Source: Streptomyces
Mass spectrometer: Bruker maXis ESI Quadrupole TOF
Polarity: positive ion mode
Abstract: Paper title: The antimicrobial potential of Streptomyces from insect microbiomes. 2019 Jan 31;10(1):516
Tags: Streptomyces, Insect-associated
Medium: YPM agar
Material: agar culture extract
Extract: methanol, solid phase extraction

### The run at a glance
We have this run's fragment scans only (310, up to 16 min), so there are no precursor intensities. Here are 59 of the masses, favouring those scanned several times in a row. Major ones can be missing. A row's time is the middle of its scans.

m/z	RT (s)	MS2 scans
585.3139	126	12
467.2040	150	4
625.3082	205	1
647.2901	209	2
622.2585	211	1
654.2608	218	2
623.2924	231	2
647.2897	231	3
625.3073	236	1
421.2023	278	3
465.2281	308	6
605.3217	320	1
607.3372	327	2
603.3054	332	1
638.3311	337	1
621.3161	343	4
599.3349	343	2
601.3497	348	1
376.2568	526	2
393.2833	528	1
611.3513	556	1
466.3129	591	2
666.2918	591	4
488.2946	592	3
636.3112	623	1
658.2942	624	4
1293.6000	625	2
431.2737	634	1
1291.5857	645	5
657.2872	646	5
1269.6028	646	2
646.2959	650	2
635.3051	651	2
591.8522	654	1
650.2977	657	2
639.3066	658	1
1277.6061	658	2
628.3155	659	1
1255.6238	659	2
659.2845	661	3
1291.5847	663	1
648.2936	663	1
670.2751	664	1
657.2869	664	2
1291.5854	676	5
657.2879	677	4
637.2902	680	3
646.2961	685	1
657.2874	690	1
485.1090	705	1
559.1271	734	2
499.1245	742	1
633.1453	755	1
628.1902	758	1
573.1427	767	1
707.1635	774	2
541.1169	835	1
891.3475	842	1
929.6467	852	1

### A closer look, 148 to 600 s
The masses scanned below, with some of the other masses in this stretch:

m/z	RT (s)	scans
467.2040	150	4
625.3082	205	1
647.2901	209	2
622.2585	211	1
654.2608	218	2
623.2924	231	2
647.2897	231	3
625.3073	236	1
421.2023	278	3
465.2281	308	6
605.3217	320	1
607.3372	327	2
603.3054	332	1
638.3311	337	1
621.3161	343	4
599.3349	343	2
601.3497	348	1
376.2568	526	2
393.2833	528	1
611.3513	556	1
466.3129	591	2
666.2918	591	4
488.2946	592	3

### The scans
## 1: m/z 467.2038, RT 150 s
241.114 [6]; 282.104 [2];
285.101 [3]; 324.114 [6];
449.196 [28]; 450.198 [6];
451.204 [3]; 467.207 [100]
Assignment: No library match. Tentative formulas, best first: C22H31N2O9+, score 0.09. Mass differences fit H2O to 449.196.

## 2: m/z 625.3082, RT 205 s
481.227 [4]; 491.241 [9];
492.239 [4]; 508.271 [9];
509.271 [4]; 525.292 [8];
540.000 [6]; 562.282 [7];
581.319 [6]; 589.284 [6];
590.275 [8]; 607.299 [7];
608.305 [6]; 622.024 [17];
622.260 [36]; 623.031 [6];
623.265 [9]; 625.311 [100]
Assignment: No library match. No confident formula. Mass differences fit H2O to 607.299, H2O + NH3 to 590.275, CO2 to 581.319.

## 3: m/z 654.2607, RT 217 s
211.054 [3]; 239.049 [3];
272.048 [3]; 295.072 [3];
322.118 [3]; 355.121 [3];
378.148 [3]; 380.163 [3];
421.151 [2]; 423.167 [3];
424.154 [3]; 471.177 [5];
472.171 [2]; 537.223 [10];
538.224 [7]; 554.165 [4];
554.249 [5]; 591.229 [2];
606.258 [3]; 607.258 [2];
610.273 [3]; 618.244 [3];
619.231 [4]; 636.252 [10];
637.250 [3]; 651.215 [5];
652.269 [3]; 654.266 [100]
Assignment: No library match. Tentative formulas, best first: C31H45NO12P+, score 0.68; C36H41NNaO9+, score 0.22. The first would be C31H44NO12P as [M+H]+. Under C31H45NO12P+: fragment formulas: 637.250 C31H42O12P+, 636.252 C31H43NO11P+, 619.231 C31H40O11P+, 618.244 C31H41NO10P+, 610.273 C30H45NO10P+, 554.249 C27H41NO9P+, 537.223 C27H38O9P+, 380.163 C19H27NO5P+, 378.148 C19H25NO5P+, 295.072 C14H16O5P+. Mass differences fit H2O to 636.252, H2O + NH3 to 619.231, 2 H2O to 618.244.

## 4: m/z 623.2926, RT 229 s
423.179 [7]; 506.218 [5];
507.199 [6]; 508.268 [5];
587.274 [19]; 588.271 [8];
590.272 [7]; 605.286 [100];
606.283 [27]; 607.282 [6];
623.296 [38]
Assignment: Best formula C36H42F3N2O2P as [M+H]+; not identified further.
Annotated peaks: 623.296 C36H43F3N2O2P+ (precursor) | 606.283 C36H40F3NO2P+ (loss of NH3) | 507.199 C29H30F2N2O2P+

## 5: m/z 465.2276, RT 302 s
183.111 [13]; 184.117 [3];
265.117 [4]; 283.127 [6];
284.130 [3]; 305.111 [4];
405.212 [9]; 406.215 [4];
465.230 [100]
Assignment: C20H34N4NaO7+; most likely C20H34N4O7 as [M+Na]+. No structure assigned. Confidence 0.94.
Chance of each structure for C20H34N4O7 [M+Na]+: CC(=O)N(O)CCCCCNC(=O)CCC(=O)N(O)CCCCCN1C(=O)CCC1=O (in silico), p=0.22 | other, p=0.78
Annotated peaks: 465.230 C20H34N4NaO7+ (precursor) | 405.212 C18H30N4NaO5+ (loss of C2H4O2) | 284.130 C17H18NO3+

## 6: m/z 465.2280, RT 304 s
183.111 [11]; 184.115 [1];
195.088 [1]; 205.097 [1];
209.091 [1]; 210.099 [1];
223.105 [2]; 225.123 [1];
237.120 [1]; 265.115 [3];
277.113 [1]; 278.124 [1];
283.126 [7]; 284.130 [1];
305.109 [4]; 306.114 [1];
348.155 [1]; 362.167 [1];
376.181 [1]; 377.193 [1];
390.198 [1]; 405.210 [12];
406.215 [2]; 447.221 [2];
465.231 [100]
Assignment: C20H34N4NaO7+; most likely C20H34N4O7 as [M+Na]+. No structure assigned. Confidence 0.92.
Chance of each structure for C20H34N4O7 [M+Na]+: CC(=O)N(O)CCCCCNC(=O)CCC(=O)N(O)CCCCCN1C(=O)CCC1=O (in silico), p=0.22 | other, p=0.78
Annotated peaks: 465.231 C20H34N4NaO7+ (precursor) | 447.221 C20H32N4NaO6+ (loss of H2O) | 405.210 C18H30N4NaO5+ (loss of C2H4O2) | 390.198 C18H29N3NaO5+ (loss of C2H5NO2) | 362.167 C16H25N3NaO5+

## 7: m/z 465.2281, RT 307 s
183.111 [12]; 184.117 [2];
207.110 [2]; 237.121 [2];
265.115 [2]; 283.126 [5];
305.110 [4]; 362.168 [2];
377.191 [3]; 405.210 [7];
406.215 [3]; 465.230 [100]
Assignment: C20H34N4NaO7+; most likely C20H34N4O7 as [M+Na]+. No structure assigned. Confidence 0.93.
Chance of each structure for C20H34N4O7 [M+Na]+: CC(=O)N(O)CCCCCNC(=O)CCC(=O)N(O)CCCCCN1C(=O)CCC1=O (in silico), p=0.22 | other, p=0.78
Annotated peaks: 465.230 C20H34N4NaO7+ (precursor) | 405.210 C18H30N4NaO5+ (loss of C2H4O2)

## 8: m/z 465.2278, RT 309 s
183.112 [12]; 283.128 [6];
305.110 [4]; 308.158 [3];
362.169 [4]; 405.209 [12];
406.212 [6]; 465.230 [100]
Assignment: C20H34N4NaO7+; most likely C20H34N4O7 as [M+Na]+. No structure assigned. Confidence 0.93.
Chance of each structure for C20H34N4O7 [M+Na]+: CC(=O)N(O)CCCCCNC(=O)CCC(=O)N(O)CCCCCN1C(=O)CCC1=O (in silico), p=0.22 | other, p=0.78
Annotated peaks: 465.230 C20H34N4NaO7+ (precursor) | 405.209 C18H30N4NaO5+ (loss of C2H4O2) | 308.158 C13H23N3NaO4+

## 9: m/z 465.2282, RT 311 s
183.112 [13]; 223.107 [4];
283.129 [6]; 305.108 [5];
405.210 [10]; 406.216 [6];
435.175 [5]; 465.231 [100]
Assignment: C20H34N4NaO7+; most likely C20H34N4O7 as [M+Na]+. No structure assigned. Confidence 0.92.
Chance of each structure for C20H34N4O7 [M+Na]+: CC(=O)N(O)CCCCCNC(=O)CCC(=O)N(O)CCCCCN1C(=O)CCC1=O (in silico), p=0.22 | other, p=0.78
Annotated peaks: 465.231 C20H34N4NaO7+ (precursor) | 405.210 C18H30N4NaO5+ (loss of C2H4O2)

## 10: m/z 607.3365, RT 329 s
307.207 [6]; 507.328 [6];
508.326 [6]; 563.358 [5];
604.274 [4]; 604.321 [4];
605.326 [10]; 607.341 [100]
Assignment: C27H48N6NaO8+; most likely C27H48N6O8 as [M+Na]+. No structure assigned. Confidence 0.88.
Annotated peaks: 607.341 C27H48N6NaO8+ (precursor) | 563.358 C26H48N6NaO6+ (loss of CO2)

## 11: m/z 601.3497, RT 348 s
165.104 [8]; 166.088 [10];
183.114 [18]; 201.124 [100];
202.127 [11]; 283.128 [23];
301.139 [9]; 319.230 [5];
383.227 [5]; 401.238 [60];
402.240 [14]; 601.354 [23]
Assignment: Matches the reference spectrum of deferrioxamine E. Formula C27H48N6O9, ion [M+H]+, structure O=C1CCC(=O)N(O)CCCCCNC(=O)CCC(=O)N(O)CCCCCNC(=O)CCC(=O)N(O)CCCCCN1.
Annotated peaks: 601.354 C27H49N6O9+ (precursor) | 201.124 C9H17N2O3+ | 183.114 C9H15N2O2+ | 166.088 C9H12NO2+ | 165.104 C9H13N2O+

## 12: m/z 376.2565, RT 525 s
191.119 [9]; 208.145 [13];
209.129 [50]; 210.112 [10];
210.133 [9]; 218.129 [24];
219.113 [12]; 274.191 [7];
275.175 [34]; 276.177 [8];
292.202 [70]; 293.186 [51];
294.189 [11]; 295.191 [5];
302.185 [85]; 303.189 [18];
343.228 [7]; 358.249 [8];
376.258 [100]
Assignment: Likely CC(C)(C)C(=O)Nc1cc(NC(=O)C(C)(C)C)cc(NC(=O)C(C)(C)C)c1 (C21H33N3O3, [M+H]+). Confidence 0.70.
Chance of each structure for C21H33N3O3 [M+H]+: CC(C)(C)C(=O)Nc1cc(NC(=O)C(C)(C)C)cc(NC(=O)C(C)(C)C)c1, p=0.70 | other, p=0.30
Annotated peaks: 376.258 C21H34N3O3+ (precursor) | 358.249 C21H32N3O2+ (loss of H2O) | 302.185 C17H24N3O2+ (loss of C4H10O) | 293.186 C16H25N2O3+ (loss of C5H9N) | 292.202 C16H26N3O2+ (loss of C5H8O) | 275.175 C16H23N2O2+ | 274.191 C16H24N3O+ | 219.113 C12H15N2O2+ | 218.129 C12H16N3O+ | 210.112 C11H16NO3+ | 209.129 C11H17N2O2+ | 208.145 C11H18N3O+ | 191.119 C11H15N2O+

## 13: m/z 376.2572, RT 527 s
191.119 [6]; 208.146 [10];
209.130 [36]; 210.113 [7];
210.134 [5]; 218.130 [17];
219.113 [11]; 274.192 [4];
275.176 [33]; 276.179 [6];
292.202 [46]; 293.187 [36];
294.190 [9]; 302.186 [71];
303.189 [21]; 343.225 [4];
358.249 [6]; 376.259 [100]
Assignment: Likely CC(C)(C)C(=O)Nc1cc(NC(=O)C(C)(C)C)cc(NC(=O)C(C)(C)C)c1 (C21H33N3O3, [M+H]+). Confidence 0.70. Likely class: Benzene and substituted derivatives.
Chance of each structure for C21H33N3O3 [M+H]+: CC(C)(C)C(=O)Nc1cc(NC(=O)C(C)(C)C)cc(NC(=O)C(C)(C)C)c1, p=0.70 | other, p=0.30
Annotated peaks: 376.259 C21H34N3O3+ (precursor) | 358.249 C21H32N3O2+ (loss of H2O) | 302.186 C17H24N3O2+ (loss of C4H10O) | 293.187 C16H25N2O3+ (loss of C5H9N) | 292.202 C16H26N3O2+ (loss of C5H8O) | 275.176 C16H23N2O2+ | 274.192 C16H24N3O+ | 219.113 C12H15N2O2+ | 218.130 C12H16N3O+ | 210.113 C11H16NO3+ | 209.130 C11H17N2O2+ | 208.146 C11H18N3O+ | 191.119 C11H15N2O+

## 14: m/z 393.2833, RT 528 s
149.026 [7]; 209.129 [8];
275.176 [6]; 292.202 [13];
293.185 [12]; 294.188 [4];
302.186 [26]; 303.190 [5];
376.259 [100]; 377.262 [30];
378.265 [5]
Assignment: Elutes with scan 12, and the two masses fit one molecule, C21H33N3O3, as [M+H]+ there and [M+NH4]+ here. Tentatively CC(C)(C)C(=O)Nc1cc(NC(=O)C(C)(C)C)cc(NC(=O)C(C)(C)C)c1 (C21H33N3O3, [M+NH4]+). Confidence 0.67.
Chance of each structure for C21H33N3O3 [M+NH4]+: CC(C)(C)C(=O)Nc1cc(NC(=O)C(C)(C)C)cc(NC(=O)C(C)(C)C)c1, p=0.67 | N-[3,5-bis(2-methylbutanoylamino)phenyl]-2-methylbutanamide, CCC(C)C(=O)Nc1cc(NC(=O)C(C)CC)cc(NC(=O)C(C)CC)c1, p=0.05 | other, p=0.28
Annotated peaks: 376.259 C21H34N3O3+ (loss of NH3) | 293.185 C16H25N2O3+ | 292.202 C16H26N3O2+ | 275.176 C16H23N2O2+ | 209.129 C11H17N2O2+

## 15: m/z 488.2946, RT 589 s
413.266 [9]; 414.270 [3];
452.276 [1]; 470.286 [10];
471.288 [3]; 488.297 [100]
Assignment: [M+Na]+ of C26H43NO6; probably glycocholic acid, CC(CCC(=O)NCC(=O)O)C1CCC2C3C(O)CC4CC(O)CCC4(C)C3CC(O)C12C or a near isomer. Confidence 0.81. Likely class: Steroids and steroid derivatives.
Chance of each structure for C26H43NO6 [M+Na]+: glycocholic acid, CC(CCC(=O)NCC(=O)O)C1CCC2C3C(O)CC4CC(O)CCC4(C)C3CC(O)C12C, p=0.39 | CC(CCC(=O)NCC(=O)O)C1CCC2C3CC(O)C4CC(O)CCC4(C)C3CC(O)C12C, p=0.11 | CC(CCC(=O)NCC(=O)O)C1CCC2C3(O)CCC4CC(O)CCC4(C)C3CC(O)C12C, p=0.05 | other, p=0.45
Annotated peaks: 488.297 C26H43NNaO6+ (precursor) | 470.286 C26H41NNaO5+ (loss of H2O) | 413.266 C24H38NaO4+ (loss of C2H5NO2)

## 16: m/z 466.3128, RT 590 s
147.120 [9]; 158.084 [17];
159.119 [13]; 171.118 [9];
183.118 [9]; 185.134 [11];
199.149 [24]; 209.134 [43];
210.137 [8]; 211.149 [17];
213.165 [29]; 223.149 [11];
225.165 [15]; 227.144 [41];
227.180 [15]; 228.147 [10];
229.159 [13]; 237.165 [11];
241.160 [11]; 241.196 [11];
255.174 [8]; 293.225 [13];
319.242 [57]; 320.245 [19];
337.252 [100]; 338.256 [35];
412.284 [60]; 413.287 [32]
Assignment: Comes out with scan 15, and together they fit one molecule, C26H43NO6, as [M+Na]+ there and [M+H]+ here. Formula C26H43NO6, ion [M+H]+. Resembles glycocholic acid (CC(CCC(=O)NCC(=O)O)C1CCC2C3C(O)CC4CC(O)CCC4(C)C3CC(O)C12C) but not peak for peak; possibly an isomer. Ambiguous: glycohyocholic acid (CC(CCC(=O)NCC(=O)O)C1CCC2C3C(O)C(O)C4CC(O)CCC4(C)C3CCC12C) fits too.
Annotated peaks: 413.287 C23H41O6+ (loss of C3H3N) | 412.284 C26H38NO3+ (loss of 3 H2O) | 337.252 C24H33O+ | 319.242 C24H31+ | 241.196 C18H25+ | 241.160 C17H21O+ | 237.165 C18H21+ | 229.159 C16H21O+ | 227.180 C17H23+ | 227.144 C16H19O+ | 225.165 C17H21+ | 223.149 C17H19+ | 213.165 C16H21+ | 211.149 C16H19+ | 209.134 C16H17+ | 199.149 C15H19+ | 185.134 C14H17+ | 183.118 C14H15+ | 171.118 C13H15+ | 159.119 C12H15+

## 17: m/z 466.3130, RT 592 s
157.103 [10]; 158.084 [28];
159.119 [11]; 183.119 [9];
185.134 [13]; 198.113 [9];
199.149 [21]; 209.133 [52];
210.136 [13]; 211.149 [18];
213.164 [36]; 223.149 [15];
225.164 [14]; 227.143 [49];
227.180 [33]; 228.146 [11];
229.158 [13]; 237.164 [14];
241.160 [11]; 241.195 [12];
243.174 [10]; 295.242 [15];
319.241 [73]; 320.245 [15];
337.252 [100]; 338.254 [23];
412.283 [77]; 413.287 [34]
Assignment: Comes out with scan 15, and the two masses fit one molecule, C26H43NO6, as [M+Na]+ there and [M+H]+ here. [M+H]+ of C26H43NO6. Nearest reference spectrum glycocholic acid, CC(CCC(=O)NCC(=O)O)C1CCC2C3C(O)CC4CC(O)CCC4(C)C3CC(O)C12C; the fit is partial, so an isomer is as likely.
Annotated peaks: 337.252 C24H33O+ | 319.241 C24H31+ | 243.174 C17H23O+ | 241.195 C18H25+ | 241.160 C17H21O+ | 237.164 C18H21+ | 229.158 C16H21O+ | 227.180 C17H23+ | 227.143 C16H19O+ | 225.164 C17H21+ | 223.149 C17H19+ | 213.164 C16H21+ | 211.149 C16H19+ | 209.133 C16H17+ | 199.149 C15H19+ | 185.134 C14H17+ | 183.119 C14H15+ | 159.119 C12H15+ | 157.103 C12H13+

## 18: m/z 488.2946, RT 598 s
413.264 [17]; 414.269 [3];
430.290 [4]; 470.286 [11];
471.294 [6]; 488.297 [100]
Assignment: [M+Na]+ of C26H43NO6; probably glycocholic acid, CC(CCC(=O)NCC(=O)O)C1CCC2C3C(O)CC4CC(O)CCC4(C)C3CC(O)C12C or a near isomer. Confidence 0.81.
Chance of each structure for C26H43NO6 [M+Na]+: glycocholic acid, CC(CCC(=O)NCC(=O)O)C1CCC2C3C(O)CC4CC(O)CCC4(C)C3CC(O)C12C, p=0.39 | CC(CCC(=O)NCC(=O)O)C1CCC2C3CC(O)C4CC(O)CCC4(C)C3CC(O)C12C, p=0.11 | CC(CCC(=O)NCC(=O)O)C1CCC2C3(O)CCC4CC(O)CCC4(C)C3CC(O)C12C, p=0.05 | other, p=0.45
Annotated peaks: 488.297 C26H43NNaO6+ (precursor) | 470.286 C26H41NNaO5+ (loss of H2O) | 430.290 C24H41NNaO4+ (loss of C2H2O2) | 413.264 C24H38NaO4+ (loss of C2H5NO2)

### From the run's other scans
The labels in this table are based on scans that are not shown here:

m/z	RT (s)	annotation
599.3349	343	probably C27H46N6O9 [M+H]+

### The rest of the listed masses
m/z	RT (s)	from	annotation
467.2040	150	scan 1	no label
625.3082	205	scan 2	no label
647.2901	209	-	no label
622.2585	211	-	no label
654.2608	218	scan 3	no label
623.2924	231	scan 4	probably C36H42F3N2O2P [M+H]+
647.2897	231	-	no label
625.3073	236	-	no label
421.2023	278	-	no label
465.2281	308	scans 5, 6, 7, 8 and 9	probably C20H34N4O7 [M+Na]+
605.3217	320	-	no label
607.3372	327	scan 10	probably C27H48N6O8 [M+Na]+
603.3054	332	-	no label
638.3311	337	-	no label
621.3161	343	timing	probably [M+Na]+ of the molecule that gives 599.3349 (C27H46N6O9)
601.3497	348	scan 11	putatively deferrioxamine E, C27H48N6O9 [M+H]+
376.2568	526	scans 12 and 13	likely CC(C)(C)C(=O)Nc1cc(NC(=O)C(C)(C)C)cc(NC(=O)C(C)(C)C)c1, C21H33N3O3 [M+H]+, usually a lab contaminant
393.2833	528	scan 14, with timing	probably [M+NH4]+ of the molecule that gives 376.2568 (C21H33N3O3), usually a lab contaminant
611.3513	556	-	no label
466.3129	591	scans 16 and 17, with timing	probably [M+H]+ of the molecule that gives 488.2946 (likely glycocholic acid or an isomer)
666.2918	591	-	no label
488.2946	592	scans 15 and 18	likely glycocholic acid or an isomer, C26H43NO6 [M+Na]+

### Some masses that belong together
- At 343 s, 2 masses probably come from one molecule, C27H46N6O9: 599.3349 [M+H]+ and 621.3161 [M+Na]+.
- At 526 s, 2 masses probably come from one molecule, likely CC(C)(C)C(=O)Nc1cc(NC(=O)C(C)(C)C)cc(NC(=O)C(C)(C)C)c1 (C21H33N3O3), usually a lab contaminant: 376.2568 [M+H]+ and 393.2833 [M+NH4]+.
- At 592 s, 2 masses probably come from one molecule, likely glycocholic acid or an isomer (C26H43NO6): 488.2946 [M+Na]+ and 466.3129 [M+H]+.